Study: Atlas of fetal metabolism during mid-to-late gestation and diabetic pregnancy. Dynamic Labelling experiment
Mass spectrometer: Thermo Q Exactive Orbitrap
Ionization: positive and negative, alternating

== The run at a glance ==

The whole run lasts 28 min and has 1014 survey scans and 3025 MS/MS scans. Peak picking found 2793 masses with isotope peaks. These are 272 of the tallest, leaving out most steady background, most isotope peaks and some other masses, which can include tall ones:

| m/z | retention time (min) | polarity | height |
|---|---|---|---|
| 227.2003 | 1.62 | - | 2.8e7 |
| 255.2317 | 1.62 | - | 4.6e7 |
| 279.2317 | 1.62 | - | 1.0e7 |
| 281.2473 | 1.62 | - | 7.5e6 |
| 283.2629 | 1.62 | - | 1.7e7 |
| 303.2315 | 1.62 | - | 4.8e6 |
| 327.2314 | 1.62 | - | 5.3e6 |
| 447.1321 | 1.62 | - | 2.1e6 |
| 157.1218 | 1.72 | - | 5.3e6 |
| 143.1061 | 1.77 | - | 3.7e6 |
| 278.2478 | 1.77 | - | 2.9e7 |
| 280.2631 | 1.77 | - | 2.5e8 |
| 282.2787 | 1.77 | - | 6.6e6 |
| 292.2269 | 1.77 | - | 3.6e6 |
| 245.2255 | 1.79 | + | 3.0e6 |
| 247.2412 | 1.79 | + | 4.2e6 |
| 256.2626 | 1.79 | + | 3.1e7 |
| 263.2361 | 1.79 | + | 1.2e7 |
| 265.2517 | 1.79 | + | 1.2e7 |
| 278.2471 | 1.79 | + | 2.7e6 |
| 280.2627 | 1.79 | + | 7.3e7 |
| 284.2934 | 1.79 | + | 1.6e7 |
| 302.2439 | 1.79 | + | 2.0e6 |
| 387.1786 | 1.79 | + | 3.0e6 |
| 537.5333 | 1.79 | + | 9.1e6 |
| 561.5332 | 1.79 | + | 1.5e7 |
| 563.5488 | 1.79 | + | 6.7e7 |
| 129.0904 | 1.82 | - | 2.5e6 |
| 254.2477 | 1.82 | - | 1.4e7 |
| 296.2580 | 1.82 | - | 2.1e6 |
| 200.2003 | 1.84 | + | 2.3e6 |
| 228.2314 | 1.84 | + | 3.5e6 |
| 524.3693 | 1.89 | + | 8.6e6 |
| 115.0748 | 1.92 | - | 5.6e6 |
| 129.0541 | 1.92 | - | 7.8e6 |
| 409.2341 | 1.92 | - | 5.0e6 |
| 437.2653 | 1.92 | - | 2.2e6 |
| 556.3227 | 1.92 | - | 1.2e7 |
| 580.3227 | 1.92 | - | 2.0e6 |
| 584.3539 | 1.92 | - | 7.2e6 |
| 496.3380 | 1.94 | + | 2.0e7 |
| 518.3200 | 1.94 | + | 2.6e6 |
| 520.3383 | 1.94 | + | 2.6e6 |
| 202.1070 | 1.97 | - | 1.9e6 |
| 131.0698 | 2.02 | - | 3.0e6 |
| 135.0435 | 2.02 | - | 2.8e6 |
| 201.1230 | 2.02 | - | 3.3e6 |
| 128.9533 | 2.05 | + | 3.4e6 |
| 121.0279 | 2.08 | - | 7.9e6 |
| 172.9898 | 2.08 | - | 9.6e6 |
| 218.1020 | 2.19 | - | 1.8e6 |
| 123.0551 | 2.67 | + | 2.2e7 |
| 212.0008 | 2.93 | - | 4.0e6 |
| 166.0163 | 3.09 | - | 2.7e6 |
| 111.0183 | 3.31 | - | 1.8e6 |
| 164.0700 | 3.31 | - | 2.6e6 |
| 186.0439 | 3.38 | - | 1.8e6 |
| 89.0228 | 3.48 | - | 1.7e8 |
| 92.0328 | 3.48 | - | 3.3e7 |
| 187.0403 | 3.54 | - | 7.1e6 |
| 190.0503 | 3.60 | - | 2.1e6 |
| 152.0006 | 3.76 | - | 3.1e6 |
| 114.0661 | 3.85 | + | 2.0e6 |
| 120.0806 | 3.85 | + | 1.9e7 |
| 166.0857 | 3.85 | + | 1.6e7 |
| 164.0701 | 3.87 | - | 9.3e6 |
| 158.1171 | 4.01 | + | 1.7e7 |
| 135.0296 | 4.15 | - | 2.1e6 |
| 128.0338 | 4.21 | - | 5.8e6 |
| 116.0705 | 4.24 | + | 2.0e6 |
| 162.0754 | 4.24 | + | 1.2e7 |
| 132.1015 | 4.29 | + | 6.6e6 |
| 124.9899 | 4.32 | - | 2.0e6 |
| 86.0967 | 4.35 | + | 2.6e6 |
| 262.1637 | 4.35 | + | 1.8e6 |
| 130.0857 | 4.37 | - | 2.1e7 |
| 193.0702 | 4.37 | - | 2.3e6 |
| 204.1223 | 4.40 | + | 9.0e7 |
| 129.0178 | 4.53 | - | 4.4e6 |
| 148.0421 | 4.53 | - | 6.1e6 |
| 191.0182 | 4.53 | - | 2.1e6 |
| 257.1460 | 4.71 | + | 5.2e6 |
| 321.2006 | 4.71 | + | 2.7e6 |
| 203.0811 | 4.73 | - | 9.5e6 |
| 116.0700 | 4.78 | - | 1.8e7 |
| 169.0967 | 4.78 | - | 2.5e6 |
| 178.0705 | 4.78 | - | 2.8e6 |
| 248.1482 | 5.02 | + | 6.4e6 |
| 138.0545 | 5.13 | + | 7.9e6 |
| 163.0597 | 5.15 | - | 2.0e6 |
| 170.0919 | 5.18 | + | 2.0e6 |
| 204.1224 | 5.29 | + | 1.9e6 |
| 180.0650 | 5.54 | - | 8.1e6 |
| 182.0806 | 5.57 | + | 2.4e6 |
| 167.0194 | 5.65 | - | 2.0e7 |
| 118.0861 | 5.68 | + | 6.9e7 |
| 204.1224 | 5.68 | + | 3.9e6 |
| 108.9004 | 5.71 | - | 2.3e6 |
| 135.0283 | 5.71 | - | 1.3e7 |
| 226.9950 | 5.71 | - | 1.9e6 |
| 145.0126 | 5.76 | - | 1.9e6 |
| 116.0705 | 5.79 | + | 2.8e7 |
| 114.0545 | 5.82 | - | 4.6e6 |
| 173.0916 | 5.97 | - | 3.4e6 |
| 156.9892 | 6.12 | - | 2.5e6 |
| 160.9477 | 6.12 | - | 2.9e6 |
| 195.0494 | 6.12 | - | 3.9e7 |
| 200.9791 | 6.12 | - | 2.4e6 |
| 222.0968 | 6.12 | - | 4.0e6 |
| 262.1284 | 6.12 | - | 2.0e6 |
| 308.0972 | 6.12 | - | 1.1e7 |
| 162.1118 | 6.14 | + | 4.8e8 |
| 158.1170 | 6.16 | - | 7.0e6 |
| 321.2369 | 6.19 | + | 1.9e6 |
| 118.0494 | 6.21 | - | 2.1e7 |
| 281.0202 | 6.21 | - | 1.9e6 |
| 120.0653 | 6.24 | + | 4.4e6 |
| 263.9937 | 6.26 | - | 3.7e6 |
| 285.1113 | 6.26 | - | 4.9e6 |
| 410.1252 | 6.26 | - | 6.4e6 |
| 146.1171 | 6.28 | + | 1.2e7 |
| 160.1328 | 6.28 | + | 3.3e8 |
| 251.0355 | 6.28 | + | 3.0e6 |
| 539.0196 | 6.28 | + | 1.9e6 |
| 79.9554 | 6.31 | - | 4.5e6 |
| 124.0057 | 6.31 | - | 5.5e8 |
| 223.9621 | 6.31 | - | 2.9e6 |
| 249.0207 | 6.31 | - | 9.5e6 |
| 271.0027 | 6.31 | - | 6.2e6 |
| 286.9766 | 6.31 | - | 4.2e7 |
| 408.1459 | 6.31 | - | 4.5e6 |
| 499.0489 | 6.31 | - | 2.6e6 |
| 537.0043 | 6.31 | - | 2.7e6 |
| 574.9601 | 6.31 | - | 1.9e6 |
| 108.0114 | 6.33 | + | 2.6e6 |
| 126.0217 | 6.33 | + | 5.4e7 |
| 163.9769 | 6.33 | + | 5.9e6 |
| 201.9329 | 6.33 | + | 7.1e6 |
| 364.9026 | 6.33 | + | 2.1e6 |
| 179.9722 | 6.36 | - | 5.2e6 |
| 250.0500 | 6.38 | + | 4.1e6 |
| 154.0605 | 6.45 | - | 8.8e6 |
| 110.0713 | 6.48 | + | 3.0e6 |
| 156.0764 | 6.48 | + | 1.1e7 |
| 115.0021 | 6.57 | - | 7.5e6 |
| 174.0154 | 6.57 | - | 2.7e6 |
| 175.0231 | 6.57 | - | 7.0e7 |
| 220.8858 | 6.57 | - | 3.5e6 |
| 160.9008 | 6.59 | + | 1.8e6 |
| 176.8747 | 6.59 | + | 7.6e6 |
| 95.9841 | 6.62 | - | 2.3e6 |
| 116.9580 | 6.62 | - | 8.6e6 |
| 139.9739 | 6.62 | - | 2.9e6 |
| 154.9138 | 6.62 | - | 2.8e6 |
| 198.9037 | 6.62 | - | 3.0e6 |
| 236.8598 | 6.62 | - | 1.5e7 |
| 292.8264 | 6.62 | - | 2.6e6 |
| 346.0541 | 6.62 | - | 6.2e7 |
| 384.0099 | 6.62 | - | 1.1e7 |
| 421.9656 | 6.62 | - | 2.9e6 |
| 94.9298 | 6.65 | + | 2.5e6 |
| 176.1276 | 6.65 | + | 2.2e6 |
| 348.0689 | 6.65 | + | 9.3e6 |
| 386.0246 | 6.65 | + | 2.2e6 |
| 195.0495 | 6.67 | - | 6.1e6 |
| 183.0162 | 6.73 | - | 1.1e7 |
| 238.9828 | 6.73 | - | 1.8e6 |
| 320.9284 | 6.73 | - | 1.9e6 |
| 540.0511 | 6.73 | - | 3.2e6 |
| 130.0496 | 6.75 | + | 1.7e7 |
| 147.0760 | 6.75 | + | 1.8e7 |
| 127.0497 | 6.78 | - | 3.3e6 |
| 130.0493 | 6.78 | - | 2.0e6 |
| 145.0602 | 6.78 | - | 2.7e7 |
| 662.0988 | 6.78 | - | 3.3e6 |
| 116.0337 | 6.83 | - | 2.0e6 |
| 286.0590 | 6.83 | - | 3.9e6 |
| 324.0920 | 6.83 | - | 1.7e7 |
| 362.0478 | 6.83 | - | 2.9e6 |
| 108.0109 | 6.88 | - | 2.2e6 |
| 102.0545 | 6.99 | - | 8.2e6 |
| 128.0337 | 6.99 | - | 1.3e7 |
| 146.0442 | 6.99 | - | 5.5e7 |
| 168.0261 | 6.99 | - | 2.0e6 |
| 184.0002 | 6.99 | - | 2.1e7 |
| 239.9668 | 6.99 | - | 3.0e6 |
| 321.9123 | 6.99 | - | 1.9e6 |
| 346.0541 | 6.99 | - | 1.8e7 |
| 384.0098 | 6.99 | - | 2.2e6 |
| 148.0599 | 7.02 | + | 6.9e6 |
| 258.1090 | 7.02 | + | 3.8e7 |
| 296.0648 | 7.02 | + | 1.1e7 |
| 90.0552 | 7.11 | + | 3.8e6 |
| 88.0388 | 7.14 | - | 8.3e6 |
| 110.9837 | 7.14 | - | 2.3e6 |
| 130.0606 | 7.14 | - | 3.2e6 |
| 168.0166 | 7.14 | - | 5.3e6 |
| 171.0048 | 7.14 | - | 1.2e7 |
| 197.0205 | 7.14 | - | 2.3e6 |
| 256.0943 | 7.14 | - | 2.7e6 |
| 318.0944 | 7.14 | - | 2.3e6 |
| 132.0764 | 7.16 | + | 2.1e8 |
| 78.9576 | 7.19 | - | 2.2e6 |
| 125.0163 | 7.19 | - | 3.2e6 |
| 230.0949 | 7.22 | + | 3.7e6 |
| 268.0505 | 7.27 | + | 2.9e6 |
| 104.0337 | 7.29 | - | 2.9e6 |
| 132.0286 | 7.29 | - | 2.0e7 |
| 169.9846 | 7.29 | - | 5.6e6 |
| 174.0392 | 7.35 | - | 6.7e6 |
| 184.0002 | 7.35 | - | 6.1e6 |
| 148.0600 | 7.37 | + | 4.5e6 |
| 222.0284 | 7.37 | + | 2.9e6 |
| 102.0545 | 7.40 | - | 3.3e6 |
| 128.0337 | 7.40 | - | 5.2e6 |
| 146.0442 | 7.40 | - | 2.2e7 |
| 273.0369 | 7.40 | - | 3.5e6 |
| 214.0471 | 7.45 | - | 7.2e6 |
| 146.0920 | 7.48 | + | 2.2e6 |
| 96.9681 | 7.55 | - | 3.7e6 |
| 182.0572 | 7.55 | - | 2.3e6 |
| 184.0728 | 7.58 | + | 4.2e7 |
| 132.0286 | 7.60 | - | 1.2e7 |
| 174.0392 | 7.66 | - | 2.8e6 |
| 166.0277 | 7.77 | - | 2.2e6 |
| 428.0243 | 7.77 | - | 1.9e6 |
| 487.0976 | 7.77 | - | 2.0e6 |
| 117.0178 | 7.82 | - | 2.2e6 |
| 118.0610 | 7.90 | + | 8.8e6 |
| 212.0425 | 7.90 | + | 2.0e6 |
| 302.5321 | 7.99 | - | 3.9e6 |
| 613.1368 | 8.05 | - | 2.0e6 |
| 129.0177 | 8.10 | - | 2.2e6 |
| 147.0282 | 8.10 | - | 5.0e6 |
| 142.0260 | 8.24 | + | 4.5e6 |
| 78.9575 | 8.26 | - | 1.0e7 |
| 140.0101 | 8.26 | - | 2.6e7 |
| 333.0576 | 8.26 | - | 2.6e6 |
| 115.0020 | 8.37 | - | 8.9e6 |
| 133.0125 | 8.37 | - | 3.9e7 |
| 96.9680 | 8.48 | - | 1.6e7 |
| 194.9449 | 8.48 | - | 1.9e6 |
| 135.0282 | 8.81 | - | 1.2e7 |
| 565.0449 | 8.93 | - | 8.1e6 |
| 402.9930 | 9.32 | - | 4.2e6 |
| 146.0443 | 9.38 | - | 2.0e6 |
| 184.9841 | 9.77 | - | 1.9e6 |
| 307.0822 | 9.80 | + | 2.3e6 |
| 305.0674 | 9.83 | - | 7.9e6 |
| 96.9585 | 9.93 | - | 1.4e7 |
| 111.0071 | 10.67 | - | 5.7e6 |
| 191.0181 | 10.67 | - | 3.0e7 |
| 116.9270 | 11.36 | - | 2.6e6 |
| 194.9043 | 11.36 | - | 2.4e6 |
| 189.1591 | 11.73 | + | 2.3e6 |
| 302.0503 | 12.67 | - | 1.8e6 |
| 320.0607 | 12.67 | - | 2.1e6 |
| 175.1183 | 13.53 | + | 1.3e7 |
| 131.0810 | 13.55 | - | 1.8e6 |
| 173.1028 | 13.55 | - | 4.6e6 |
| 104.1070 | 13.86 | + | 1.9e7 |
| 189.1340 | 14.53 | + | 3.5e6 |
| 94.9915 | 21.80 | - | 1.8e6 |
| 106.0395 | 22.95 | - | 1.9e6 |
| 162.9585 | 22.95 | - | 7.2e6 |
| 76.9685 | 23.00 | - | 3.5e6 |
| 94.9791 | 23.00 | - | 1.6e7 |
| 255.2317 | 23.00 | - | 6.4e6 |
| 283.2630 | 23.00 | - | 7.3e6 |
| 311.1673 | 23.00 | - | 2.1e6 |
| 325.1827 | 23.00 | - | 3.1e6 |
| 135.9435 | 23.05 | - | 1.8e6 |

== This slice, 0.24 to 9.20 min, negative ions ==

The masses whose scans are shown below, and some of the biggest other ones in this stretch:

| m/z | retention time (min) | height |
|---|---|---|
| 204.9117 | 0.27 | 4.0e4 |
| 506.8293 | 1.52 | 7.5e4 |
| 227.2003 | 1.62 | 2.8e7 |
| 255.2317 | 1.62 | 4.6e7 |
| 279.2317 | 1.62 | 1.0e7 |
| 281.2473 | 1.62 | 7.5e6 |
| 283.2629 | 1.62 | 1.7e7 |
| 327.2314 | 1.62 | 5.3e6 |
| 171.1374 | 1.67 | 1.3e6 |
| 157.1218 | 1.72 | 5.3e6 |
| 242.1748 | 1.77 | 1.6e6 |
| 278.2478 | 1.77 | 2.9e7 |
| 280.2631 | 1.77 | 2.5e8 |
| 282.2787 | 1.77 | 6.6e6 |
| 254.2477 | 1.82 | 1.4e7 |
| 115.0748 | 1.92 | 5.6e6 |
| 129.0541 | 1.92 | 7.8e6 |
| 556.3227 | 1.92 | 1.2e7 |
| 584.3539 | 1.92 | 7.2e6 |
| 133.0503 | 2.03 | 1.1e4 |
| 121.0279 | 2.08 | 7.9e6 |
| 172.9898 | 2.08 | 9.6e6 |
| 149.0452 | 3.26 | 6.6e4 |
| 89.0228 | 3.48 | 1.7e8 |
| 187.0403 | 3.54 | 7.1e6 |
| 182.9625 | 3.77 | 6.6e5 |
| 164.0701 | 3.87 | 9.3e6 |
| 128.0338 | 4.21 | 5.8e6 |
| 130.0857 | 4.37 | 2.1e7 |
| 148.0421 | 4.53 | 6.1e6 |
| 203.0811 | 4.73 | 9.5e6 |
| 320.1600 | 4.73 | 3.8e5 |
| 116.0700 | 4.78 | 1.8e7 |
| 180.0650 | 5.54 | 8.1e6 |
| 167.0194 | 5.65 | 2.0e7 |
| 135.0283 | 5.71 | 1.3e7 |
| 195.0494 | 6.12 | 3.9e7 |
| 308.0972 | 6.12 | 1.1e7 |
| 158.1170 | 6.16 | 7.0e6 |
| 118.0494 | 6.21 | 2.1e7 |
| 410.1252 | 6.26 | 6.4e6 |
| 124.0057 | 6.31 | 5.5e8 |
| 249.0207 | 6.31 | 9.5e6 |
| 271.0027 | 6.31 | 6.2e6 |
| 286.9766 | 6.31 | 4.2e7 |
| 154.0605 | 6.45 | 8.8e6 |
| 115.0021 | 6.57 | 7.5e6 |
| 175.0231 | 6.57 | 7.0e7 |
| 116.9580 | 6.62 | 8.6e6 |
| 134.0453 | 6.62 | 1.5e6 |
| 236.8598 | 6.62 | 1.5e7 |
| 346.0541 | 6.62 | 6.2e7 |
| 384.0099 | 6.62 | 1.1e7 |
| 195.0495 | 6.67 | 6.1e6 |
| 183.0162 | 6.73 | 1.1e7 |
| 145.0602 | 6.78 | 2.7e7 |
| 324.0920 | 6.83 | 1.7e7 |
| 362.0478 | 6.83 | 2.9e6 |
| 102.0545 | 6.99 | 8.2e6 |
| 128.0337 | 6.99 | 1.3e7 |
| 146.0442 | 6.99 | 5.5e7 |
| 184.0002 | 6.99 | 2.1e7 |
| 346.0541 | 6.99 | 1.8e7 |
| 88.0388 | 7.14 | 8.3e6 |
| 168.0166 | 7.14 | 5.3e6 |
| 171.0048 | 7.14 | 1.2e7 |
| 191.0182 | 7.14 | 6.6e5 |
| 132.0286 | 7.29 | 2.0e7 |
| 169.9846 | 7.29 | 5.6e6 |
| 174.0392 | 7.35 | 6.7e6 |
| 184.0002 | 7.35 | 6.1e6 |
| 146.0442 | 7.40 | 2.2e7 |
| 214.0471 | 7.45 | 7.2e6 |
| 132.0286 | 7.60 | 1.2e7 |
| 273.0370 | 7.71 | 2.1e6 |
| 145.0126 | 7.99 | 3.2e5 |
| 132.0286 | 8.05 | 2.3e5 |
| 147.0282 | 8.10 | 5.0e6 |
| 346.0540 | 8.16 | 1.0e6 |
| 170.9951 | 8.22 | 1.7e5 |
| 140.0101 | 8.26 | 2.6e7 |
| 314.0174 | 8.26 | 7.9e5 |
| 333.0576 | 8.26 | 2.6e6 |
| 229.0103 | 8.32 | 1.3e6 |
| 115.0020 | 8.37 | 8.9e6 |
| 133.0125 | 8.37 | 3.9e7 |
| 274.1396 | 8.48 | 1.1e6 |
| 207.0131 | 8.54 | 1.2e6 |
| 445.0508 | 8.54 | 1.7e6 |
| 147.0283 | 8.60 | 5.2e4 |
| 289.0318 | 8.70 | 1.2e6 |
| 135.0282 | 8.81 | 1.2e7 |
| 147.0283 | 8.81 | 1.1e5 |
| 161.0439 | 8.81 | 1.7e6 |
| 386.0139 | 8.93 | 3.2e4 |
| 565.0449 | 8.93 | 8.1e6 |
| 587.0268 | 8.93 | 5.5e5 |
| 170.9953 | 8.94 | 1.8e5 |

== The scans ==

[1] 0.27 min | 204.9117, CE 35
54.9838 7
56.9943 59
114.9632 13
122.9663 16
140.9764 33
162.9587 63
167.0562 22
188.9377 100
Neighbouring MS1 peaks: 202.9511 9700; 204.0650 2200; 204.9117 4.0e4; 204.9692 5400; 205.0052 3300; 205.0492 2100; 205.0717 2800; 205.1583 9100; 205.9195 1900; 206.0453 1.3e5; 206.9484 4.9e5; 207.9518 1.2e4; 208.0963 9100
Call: Reads as inorganic or metal-containing ion. Confidence 0.80.

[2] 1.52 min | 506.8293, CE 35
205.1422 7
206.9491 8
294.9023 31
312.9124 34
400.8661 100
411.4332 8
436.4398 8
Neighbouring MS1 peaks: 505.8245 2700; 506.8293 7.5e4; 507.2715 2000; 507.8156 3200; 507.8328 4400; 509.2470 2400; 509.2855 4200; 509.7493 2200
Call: Reads as inorganic or metal-containing ion. Confidence 0.80.

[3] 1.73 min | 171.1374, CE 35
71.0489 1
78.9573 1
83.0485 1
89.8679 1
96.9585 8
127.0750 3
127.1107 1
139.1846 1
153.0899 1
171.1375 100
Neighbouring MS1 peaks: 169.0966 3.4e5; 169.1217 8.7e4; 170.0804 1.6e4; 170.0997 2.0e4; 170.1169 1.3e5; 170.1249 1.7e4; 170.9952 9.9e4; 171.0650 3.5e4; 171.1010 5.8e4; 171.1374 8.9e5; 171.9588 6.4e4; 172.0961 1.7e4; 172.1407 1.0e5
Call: Ion formula probably C10H19O2-. This spectrum alone may not be enough to confirm it.

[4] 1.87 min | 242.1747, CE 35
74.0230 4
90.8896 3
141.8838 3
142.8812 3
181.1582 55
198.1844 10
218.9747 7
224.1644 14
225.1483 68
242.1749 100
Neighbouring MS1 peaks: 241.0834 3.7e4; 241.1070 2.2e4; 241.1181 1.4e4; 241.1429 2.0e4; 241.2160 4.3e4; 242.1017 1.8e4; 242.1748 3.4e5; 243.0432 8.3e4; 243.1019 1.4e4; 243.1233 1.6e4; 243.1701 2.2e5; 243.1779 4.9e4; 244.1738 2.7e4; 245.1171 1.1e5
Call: Ion formula probably C13H24NO3-. This spectrum alone may not be enough to confirm it. Confidence 0.83.
Annotated peaks:
  242.1749 precursor
  225.1483 C13H21O3- (loss of NH3)
  224.1644 C13H22NO2- (loss of H2O)
Possible structures for C13H25NO3 [M-H]- (probability):
  13-amino-13-oxotridecanoic acid, NC(=O)CCCCCCCCCCCC(=O)O (in silico): 0.14
  other: 0.86

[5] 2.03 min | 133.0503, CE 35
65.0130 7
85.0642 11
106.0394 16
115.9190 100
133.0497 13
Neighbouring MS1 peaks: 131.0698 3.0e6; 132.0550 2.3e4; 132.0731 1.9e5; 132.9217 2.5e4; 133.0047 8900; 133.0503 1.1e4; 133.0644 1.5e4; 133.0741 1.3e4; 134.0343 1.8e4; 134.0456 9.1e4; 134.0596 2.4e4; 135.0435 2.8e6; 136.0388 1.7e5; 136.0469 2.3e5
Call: Ion formula probably C5H9O4-. Much of the strong signal is not assigned to this ion. The spectrum may be mixed.

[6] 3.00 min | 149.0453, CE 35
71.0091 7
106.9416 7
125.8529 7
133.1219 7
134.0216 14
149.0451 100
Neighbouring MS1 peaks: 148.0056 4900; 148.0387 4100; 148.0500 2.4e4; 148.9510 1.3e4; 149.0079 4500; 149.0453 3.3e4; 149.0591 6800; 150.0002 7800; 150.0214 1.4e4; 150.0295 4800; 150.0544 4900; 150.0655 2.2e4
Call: Ion formula probably C5H9O5-. The spectrum may be mixed.

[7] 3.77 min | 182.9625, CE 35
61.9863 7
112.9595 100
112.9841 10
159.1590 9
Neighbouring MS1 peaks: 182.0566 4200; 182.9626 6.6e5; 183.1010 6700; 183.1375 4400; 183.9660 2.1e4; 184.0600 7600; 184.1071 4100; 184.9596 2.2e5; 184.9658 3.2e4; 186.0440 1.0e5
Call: Reads as inorganic or metal-containing ion. Confidence 0.65.

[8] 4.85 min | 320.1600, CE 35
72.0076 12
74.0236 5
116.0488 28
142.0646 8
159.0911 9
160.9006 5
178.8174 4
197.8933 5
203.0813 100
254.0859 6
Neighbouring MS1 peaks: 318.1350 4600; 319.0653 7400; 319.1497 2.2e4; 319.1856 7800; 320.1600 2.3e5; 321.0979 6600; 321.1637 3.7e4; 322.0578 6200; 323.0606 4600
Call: Formula candidates: C16H22N3O4- 0.35.

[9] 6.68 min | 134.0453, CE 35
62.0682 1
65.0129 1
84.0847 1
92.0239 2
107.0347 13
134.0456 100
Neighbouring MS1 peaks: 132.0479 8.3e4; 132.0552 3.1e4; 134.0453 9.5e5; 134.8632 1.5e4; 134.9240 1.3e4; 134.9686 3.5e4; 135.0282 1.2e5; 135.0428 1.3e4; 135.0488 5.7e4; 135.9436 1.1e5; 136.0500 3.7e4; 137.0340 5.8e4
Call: Formula candidates: C4H8NO4- 0.36. Neutral losses: HCN to 107.0347. Fragments with one fitting formula: 107.0347 C3H7O4-.

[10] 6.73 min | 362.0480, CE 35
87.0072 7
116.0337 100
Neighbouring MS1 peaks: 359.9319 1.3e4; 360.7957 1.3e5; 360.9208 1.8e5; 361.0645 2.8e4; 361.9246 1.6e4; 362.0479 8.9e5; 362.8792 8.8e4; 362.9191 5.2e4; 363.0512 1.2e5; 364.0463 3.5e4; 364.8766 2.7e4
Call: No confident match or formula.

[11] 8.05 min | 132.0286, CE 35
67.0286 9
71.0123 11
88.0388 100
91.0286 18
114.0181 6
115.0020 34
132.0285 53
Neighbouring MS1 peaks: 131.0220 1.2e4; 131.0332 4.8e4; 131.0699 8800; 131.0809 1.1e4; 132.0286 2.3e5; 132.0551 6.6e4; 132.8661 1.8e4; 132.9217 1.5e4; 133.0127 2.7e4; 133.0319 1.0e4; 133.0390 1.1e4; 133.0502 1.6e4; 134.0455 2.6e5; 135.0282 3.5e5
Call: Neutral losses: NH3 to 115.0020, CO2 to 88.0388.

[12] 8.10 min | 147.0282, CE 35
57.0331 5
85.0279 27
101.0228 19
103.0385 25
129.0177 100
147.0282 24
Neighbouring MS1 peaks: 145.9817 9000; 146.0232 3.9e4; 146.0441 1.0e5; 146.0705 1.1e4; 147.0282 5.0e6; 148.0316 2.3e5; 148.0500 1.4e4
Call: Ion formula probably C5H7O5-. Another ion of the same compound would help confirm this.

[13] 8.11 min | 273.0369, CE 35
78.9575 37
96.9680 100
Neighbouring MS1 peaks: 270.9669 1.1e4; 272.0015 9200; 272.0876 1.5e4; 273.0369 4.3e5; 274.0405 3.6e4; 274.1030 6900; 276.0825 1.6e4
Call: C7H14O9P-; most likely C7H15O9P as [M-H]-. No structure assigned. Much of the strong signal is not assigned to this ion.

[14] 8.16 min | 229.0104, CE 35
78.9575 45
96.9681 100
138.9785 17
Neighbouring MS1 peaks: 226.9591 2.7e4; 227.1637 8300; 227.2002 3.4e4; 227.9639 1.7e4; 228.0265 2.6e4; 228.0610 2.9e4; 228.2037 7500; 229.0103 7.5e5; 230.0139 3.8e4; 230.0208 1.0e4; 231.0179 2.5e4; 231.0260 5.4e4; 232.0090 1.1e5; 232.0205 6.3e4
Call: The ion is C5H10O8P-. This scan alone may not settle the call. Much of the strong signal is not assigned to this ion.

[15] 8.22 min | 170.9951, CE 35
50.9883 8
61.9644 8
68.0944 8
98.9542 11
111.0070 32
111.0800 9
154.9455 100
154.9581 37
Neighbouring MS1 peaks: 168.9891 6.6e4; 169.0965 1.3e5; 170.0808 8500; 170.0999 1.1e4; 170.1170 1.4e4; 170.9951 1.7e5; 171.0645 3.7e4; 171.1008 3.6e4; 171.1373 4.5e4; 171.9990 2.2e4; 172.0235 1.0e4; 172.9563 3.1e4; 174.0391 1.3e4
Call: Reads as inorganic or metal-containing ion. Confidence 0.80.

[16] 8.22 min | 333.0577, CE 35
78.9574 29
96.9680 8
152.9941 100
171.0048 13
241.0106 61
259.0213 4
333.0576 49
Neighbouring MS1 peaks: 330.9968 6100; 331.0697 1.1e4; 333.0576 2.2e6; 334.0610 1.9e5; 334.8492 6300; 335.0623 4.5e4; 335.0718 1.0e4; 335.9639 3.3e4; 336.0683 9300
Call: Ion formula probably C9H18O11P-. Another ion of the same compound would help confirm this. Much of the strong signal is not assigned to this ion.

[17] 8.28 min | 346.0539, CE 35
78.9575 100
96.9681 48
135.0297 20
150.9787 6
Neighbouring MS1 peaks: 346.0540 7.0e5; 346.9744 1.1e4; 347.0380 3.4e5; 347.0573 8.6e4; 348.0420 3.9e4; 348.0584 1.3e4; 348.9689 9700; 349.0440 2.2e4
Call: Ion formula probably C10H13N5O7P-. This scan alone may not settle the call. Much of the strong signal is not assigned to this ion.

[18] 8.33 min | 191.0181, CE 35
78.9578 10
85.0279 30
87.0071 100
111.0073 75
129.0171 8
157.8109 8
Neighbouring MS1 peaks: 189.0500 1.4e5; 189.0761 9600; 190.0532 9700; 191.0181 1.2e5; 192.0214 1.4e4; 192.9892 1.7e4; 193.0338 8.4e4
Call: The ion is C6H7O7-. This scan alone may not settle the call. Much of the strong signal is not assigned to this ion.

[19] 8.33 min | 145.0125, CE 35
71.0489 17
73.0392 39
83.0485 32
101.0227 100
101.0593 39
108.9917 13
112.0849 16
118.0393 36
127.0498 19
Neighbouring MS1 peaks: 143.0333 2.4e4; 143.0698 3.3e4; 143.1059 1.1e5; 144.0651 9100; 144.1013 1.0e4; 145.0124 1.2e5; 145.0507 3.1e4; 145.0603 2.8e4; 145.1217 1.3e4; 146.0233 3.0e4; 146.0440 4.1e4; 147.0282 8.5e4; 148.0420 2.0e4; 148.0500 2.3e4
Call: Neutral losses: 2 H2O to 108.9917, CO2 to 101.0227.

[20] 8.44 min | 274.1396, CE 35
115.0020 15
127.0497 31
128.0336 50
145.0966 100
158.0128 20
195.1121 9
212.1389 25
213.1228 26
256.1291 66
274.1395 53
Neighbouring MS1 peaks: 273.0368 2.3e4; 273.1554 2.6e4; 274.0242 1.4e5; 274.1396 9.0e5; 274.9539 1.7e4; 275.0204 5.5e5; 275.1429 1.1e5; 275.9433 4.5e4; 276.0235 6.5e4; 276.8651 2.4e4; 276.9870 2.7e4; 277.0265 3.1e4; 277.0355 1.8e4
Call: Ion formula probably C11H20N3O5-. This spectrum alone may not be enough to confirm it.

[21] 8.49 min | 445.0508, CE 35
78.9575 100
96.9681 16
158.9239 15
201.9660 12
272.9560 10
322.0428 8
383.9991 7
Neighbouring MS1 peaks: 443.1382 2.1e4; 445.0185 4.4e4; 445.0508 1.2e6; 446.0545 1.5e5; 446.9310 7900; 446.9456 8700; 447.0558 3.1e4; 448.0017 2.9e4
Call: [M-H]- of C11H20N4O11P2, probably Cdp-ethanolamine, NCCOP(=O)(O)OP(=O)(O)OCC1OC(n2ccc(N)nc2=O)C(O)C1O. Much of the strong signal is not assigned to this ion.

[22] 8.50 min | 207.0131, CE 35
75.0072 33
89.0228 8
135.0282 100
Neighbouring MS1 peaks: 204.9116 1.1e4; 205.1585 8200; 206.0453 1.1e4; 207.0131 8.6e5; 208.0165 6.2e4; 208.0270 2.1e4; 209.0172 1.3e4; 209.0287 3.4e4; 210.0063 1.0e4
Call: Ion formula probably C6H7O8-. This scan alone may not settle the call. Much of the strong signal is not assigned to this ion.

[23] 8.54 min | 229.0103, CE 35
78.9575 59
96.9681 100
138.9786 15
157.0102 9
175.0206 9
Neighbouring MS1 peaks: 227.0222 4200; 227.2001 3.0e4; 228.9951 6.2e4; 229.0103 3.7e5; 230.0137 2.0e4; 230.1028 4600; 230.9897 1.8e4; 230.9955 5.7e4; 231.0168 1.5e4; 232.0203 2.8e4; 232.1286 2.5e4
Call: The ion is C5H10O8P-. This scan alone may not settle the call. Much of the strong signal is not assigned to this ion.

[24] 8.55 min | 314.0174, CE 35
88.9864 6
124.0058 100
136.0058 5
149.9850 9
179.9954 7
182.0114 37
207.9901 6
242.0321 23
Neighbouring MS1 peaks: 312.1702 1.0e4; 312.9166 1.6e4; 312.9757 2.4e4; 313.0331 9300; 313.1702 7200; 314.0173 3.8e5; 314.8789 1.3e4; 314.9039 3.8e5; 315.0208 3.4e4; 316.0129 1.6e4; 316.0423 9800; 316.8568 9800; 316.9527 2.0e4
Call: The ion is C8H12NO10S-. Much of the strong signal is not assigned to this ion.

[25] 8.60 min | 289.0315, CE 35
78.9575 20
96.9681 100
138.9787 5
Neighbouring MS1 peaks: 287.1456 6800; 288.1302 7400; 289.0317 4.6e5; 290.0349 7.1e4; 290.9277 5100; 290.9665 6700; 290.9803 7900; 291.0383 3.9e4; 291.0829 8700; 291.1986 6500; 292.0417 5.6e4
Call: The ion is C7H14O10P-. This scan alone may not settle the call. Much of the strong signal is not assigned to this ion.

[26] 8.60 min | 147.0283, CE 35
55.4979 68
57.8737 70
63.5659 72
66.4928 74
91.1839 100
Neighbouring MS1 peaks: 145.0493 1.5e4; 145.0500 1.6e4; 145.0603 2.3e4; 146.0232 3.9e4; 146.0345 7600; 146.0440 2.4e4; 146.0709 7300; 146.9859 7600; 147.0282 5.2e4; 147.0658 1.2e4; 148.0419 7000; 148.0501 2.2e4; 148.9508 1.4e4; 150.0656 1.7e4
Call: Ion formula probably C5H7O5-. This scan alone may not settle the call. Much of the strong signal is not assigned to this ion.

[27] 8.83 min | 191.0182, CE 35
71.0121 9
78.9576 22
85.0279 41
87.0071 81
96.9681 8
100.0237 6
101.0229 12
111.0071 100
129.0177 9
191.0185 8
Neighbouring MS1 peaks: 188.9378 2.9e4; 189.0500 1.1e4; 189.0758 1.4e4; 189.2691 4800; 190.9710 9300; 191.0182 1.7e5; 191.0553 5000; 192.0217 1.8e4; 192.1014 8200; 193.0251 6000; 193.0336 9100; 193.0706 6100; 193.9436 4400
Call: Ion formula probably C6H7O7-. This scan alone may not settle the call. Much of the strong signal is not assigned to this ion.

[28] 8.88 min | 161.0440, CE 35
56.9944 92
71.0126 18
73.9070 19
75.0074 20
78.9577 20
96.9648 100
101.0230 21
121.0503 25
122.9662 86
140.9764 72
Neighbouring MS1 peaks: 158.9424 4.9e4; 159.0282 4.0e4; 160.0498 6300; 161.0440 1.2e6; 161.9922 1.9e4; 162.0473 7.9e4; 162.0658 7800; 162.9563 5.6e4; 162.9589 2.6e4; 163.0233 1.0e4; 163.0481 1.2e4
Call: Ion formula probably C6H9O5-. This scan alone may not settle the call. Much of the strong signal is not assigned to this ion.

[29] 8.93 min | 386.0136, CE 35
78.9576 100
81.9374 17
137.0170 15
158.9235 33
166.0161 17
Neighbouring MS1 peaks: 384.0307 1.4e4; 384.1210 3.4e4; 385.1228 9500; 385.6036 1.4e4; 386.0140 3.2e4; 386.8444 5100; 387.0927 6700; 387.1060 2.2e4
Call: Ion formula probably C9H14N3O10P2-.

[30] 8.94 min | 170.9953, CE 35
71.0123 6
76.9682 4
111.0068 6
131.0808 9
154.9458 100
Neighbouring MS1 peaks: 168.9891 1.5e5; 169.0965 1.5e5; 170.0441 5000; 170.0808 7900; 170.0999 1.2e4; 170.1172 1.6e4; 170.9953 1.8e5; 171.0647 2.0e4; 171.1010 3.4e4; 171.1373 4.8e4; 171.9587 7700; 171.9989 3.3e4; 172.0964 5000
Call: Reads as inorganic or metal-containing ion. Confidence 0.80.

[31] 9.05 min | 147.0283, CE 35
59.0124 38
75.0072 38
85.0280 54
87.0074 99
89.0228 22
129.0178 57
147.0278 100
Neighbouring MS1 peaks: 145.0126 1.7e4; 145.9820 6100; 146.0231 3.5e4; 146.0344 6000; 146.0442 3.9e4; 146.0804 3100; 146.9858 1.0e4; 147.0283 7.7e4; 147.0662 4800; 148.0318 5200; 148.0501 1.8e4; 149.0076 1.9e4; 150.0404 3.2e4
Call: Neutral losses: H2O to 129.0178, C2H4O2 to 87.0074.

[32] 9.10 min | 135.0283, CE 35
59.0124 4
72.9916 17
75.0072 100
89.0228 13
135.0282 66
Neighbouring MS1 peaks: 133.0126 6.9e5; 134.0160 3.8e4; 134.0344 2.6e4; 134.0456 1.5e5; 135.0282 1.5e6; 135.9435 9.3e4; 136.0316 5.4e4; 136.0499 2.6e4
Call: Neutral losses: CH2O2 to 89.0228, C2H4O2 to 75.0072.

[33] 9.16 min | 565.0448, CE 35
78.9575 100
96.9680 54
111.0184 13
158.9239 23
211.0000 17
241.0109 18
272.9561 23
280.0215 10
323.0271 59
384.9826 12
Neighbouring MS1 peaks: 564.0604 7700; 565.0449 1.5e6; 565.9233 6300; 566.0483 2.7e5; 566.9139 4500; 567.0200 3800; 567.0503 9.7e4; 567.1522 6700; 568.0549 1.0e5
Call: Neutral formula C15H24N2O17P2 ([M-H]-); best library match Uridine diphosphate glucose, SMILES O=c1nc(O)ccn1C1OC(COP(=O)(O)OP(=O)(O)OC2OC(CO)C(O)C(O)C2O)C(O)C1O. Stereochemistry is not determined. Compound class: Nucleosides, nucleotides, and analogues / Pyrimidine nucleotides.
Annotated peaks:
  280.0215 C8H11NO8P-

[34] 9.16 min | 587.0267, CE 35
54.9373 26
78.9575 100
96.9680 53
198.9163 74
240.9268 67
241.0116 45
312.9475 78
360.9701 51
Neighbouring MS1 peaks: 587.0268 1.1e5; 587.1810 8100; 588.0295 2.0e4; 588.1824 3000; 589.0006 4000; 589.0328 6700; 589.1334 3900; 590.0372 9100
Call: Appears at about the same time as scan 33, and the two masses fit one molecule, C15H24N2O17P2, as [M-H]- there and [M+Na-2H]- here. Going by this scan only: Reads as inorganic or metal-containing ion. Confidence 0.80.

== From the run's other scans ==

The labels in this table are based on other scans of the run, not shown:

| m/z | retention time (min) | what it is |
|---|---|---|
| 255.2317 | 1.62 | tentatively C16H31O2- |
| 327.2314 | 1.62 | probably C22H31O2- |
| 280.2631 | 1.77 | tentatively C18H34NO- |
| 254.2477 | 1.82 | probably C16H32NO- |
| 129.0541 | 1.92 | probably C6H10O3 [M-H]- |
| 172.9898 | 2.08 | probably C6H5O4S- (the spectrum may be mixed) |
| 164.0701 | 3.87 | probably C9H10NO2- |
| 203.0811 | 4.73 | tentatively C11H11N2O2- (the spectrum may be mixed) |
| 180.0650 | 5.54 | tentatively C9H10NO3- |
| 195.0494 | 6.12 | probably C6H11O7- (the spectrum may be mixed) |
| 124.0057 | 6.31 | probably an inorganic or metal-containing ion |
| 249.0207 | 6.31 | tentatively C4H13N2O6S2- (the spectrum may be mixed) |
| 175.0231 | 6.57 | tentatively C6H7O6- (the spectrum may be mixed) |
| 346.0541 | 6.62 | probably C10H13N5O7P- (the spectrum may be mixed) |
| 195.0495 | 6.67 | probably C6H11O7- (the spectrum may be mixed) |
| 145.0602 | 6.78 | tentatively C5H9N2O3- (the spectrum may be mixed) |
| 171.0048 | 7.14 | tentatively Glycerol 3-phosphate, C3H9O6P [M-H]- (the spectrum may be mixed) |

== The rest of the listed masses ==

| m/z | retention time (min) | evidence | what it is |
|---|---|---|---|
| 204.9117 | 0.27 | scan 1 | probably an inorganic or metal-containing ion |
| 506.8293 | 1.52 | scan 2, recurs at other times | probably an inorganic or metal-containing ion (perhaps background, or a peak's tail) |
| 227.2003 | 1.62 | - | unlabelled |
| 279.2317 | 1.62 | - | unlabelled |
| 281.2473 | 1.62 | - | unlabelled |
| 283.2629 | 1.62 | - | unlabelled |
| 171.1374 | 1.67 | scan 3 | tentatively C10H19O2- |
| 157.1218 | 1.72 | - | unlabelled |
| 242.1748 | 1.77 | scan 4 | tentatively C13H24NO3- |
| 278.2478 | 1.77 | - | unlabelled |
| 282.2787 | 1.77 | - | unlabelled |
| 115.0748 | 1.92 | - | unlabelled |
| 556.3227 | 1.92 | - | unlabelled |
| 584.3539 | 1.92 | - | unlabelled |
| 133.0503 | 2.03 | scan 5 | tentatively C5H9O4- (the spectrum may be mixed) |
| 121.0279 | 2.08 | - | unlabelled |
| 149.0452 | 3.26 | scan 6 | tentatively C5H9O5- (the spectrum may be mixed) |
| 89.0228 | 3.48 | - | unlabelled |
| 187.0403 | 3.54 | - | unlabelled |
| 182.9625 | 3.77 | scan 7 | probably an inorganic or metal-containing ion |
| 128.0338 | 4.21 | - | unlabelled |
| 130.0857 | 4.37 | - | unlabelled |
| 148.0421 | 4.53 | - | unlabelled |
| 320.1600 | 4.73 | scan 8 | unlabelled |
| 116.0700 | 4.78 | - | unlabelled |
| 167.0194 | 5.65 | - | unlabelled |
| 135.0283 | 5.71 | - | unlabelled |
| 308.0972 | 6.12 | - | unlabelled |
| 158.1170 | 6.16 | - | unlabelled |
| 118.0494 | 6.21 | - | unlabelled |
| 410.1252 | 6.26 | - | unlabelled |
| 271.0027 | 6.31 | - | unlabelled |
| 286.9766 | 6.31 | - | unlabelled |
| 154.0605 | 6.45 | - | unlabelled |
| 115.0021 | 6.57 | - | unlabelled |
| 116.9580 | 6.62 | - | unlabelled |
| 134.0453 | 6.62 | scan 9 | unlabelled |
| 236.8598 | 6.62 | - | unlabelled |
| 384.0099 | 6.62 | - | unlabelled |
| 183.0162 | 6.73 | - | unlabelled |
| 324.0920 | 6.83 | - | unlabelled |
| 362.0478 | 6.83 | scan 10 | unlabelled |
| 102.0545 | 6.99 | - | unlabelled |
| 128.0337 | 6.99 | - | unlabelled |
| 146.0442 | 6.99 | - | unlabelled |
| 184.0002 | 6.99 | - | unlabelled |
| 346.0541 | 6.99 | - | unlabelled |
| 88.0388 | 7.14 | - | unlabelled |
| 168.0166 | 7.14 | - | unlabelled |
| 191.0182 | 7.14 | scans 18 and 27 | probably C6H7O7- (the spectrum may be mixed) |
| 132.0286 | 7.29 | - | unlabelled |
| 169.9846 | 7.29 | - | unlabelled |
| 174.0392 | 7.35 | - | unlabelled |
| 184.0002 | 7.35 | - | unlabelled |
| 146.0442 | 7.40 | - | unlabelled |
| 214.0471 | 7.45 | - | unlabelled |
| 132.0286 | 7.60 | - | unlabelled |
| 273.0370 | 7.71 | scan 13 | probably C7H15O9P [M-H]- (the spectrum may be mixed) |
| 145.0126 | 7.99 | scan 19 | unlabelled |
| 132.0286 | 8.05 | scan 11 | unlabelled |
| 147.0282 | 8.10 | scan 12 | tentatively C5H7O5- |
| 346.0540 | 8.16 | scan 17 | tentatively C10H13N5O7P- (the spectrum may be mixed) |
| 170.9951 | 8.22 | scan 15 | probably an inorganic or metal-containing ion |
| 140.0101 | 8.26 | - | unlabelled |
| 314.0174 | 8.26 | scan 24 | probably C8H12NO10S- (the spectrum may be mixed) |
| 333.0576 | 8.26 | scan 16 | tentatively C9H18O11P- (the spectrum may be mixed) |
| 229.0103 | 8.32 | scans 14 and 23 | probably C5H10O8P- (the spectrum may be mixed) |
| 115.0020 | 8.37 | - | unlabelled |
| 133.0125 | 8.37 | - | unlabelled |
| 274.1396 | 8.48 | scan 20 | tentatively C11H20N3O5- |
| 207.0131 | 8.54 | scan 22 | tentatively C6H7O8- (the spectrum may be mixed) |
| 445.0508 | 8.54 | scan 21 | likely Cdp-ethanolamine, C11H20N4O11P2 [M-H]- (the spectrum may be mixed) |
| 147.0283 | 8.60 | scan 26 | tentatively C5H7O5- (the spectrum may be mixed) |
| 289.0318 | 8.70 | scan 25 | probably C7H14O10P- (the spectrum may be mixed) |
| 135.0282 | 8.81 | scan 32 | unlabelled |
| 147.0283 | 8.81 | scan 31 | unlabelled |
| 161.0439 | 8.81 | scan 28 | tentatively C6H9O5- (the spectrum may be mixed) |
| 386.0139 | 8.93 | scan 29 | tentatively C9H14N3O10P2- |
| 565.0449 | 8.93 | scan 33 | putatively Uridine diphosphate glucose or an isomer, C15H24N2O17P2 [M-H]- |
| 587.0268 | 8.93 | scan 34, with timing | probably [M+Na-2H]- of the molecule that gives 565.0449 (putatively Uridine diphosphate glucose or an isomer) |
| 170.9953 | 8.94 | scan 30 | probably an inorganic or metal-containing ion |

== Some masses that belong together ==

- At 8.93 min, 2 masses probably come from one molecule, putatively Uridine diphosphate glucose or an isomer (C15H24N2O17P2): 565.0449 [M-H]- and 587.0268 [M+Na-2H]-.